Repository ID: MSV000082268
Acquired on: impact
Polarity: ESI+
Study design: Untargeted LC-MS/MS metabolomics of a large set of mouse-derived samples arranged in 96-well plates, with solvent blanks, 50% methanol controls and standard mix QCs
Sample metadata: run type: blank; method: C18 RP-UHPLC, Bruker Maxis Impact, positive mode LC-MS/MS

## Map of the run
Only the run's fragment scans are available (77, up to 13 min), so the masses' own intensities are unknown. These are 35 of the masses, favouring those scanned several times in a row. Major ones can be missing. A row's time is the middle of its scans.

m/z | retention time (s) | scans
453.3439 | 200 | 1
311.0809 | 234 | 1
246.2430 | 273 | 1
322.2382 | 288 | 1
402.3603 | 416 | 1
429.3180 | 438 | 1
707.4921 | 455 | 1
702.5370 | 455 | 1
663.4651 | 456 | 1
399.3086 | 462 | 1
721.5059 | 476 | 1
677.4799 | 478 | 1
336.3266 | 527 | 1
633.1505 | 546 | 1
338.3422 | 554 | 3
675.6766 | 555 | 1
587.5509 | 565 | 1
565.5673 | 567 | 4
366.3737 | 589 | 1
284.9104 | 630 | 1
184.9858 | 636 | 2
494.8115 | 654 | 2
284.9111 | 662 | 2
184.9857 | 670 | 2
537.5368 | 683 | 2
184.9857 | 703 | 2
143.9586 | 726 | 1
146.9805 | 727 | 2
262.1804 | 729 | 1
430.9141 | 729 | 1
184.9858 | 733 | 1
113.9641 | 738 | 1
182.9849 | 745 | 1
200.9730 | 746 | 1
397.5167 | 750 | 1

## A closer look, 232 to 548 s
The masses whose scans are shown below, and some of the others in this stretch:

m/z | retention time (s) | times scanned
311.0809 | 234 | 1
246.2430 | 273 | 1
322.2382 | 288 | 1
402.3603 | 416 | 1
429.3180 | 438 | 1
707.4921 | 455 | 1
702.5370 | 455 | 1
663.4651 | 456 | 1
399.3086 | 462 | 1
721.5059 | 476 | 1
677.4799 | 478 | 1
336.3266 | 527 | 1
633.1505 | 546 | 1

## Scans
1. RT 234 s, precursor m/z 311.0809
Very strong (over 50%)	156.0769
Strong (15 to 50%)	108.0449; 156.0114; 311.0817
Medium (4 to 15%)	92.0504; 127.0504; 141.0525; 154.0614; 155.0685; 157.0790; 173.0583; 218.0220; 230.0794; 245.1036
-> Likely Sulfadimethoxine, COc1cc(NS(=O)(=O)c2ccc(N)cc2)nc(OC)n1 (C12H14N4O4S, [M+H]+).
Peak formulas, by exact mass: 311.0817 = C12H15N4O4S+ (precursor); 245.1036 = C12H13N4O2+ loss of H2O2S; 218.0220 = C6H8N3O4S+ loss of C6H7N; 156.0769 = C6H10N3O2+; 156.0114 = C6H6NO2S+; 154.0614 = C6H8N3O2+; 127.0504 = C5H7N2O2+; 108.0449 = C6H6NO+; 92.0504 = C6H6N+
Possible structures for C12H14N4O4S [M+H]+ (probability): Sulfadimethoxine, COc1cc(NS(=O)(=O)c2ccc(N)cc2)nc(OC)n1 (0.79); sulphamoprine, COc1cc(OC)nc(NS(=O)(=O)c2ccc(N)cc2)n1 (0.09); Sulfadoxine, COc1ncnc(NS(=O)(=O)c2ccc(N)cc2)c1OC (0.05); not listed (0.07)

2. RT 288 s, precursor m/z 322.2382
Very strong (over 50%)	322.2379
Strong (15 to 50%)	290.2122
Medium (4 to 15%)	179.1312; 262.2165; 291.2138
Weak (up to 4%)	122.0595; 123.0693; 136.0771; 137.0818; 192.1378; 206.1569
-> Tentatively methyl 12-(5-hydroxy-6-methyl-2-pyridinyl)dodecanoate, COC(=O)CCCCCCCCCCCc1ccc(O)c(C)n1 or a related isomer (C19H31NO3, [M+H]+).
Peak formulas, by exact mass: 322.2379 = C19H32NO3+ (precursor); 290.2122 = C18H28NO2+ loss of CH4O; 262.2165 = C17H28NO+ loss of C2H4O2; 192.1378 = C12H18NO+; 179.1312 = C11H17NO+•; 122.0595 = C7H8NO+
Possible structures for C19H31NO3 [M+H]+ (probability): methyl 12-(5-hydroxy-6-methyl-2-pyridinyl)dodecanoate, COC(=O)CCCCCCCCCCCc1ccc(O)c(C)n1 (0.27); not listed (0.73)

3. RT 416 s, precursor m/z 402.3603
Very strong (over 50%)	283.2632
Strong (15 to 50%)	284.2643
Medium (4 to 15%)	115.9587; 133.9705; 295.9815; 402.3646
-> Tentative composition C23H48NO4+.
Peak formulas, by exact mass: 283.2632 = C18H35O2+
Possible structures (probability): 2-hexadecanoyloxyethyl-bis(2-hydroxyethyl)-methylazanium, CCCCCCCCCCCCCCCC(=O)OCC[N+](C)(CCO)CCO as [M]+ (0.24); 2-[2-[2-(methylamino)ethoxy]ethoxy]ethyl hexadecanoate, CCCCCCCCCCCCCCCC(=O)OCCOCCOCCNC as [M+H]+ (0.05); not listed (0.71)

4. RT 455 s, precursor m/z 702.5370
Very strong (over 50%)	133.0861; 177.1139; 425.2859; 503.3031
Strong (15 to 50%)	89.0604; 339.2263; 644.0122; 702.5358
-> Tentative composition C35H76NO12+. The call may need more than this one scan.
Peak formulas, by exact mass: 702.5358 = C35H76NO12+ (precursor); 503.3031 = C22H47O12+; 177.1139 = C11H15NO+•; 133.0861 = C6H13O3+; 89.0604 = C4H9O2+

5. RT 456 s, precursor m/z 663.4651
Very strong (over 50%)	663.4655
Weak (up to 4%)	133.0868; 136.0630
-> Tentative composition C33H68NaO11+. This ion alone may not settle the call.

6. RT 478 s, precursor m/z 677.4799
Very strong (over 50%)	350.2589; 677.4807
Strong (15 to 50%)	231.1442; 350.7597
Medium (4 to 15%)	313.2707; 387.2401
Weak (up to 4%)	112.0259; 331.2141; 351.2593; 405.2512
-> Ion C34H70NaO11+, likely [M+Na]+ of C34H70O11; structure open. Likely class: Organooxygen compounds. This ion alone may not settle the call.
Peak formulas, by exact mass: 677.4807 = C34H70NaO11+ (precursor); 313.2707 = C19H37O3+

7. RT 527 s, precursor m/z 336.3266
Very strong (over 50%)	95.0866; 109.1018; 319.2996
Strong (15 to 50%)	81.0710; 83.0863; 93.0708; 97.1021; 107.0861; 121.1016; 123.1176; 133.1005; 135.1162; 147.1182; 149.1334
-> The ion is C22H42NO+.
Peak formulas, by exact mass: 319.2996 = C22H39O+ loss of NH3; 149.1334 = C11H17+; 135.1162 = C10H15+; 133.1005 = C10H13+; 123.1176 = C9H15+; 121.1016 = C9H13+; 109.1018 = C8H13+; 107.0861 = C8H11+; 97.1021 = C7H13+; 93.0708 = C7H9+; 83.0863 = C6H11+; 81.0710 = C6H9+

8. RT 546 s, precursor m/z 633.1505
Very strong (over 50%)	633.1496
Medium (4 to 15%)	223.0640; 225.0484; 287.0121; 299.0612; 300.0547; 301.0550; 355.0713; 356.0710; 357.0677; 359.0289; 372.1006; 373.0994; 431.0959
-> Likely siloxane background ion.

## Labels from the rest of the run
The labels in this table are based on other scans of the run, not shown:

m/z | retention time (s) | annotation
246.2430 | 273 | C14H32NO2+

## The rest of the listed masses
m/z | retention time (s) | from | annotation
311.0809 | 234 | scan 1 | likely Sulfadimethoxine, C12H14N4O4S [M+H]+, often an added standard
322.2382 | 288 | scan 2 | tentatively methyl 12-(5-hydroxy-6-methyl-2-pyridinyl)dodecanoate or an isomer, C19H31NO3 [M+H]+
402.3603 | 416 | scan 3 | tentatively C23H48NO4+
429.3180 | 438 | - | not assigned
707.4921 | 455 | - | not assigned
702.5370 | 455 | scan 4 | tentatively C35H76NO12+
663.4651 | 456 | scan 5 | tentatively C33H68NaO11+
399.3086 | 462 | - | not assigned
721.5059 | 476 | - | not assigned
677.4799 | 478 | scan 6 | probably C34H70O11 [M+Na]+
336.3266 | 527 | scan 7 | C22H42NO+
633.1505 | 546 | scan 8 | probably a siloxane background ion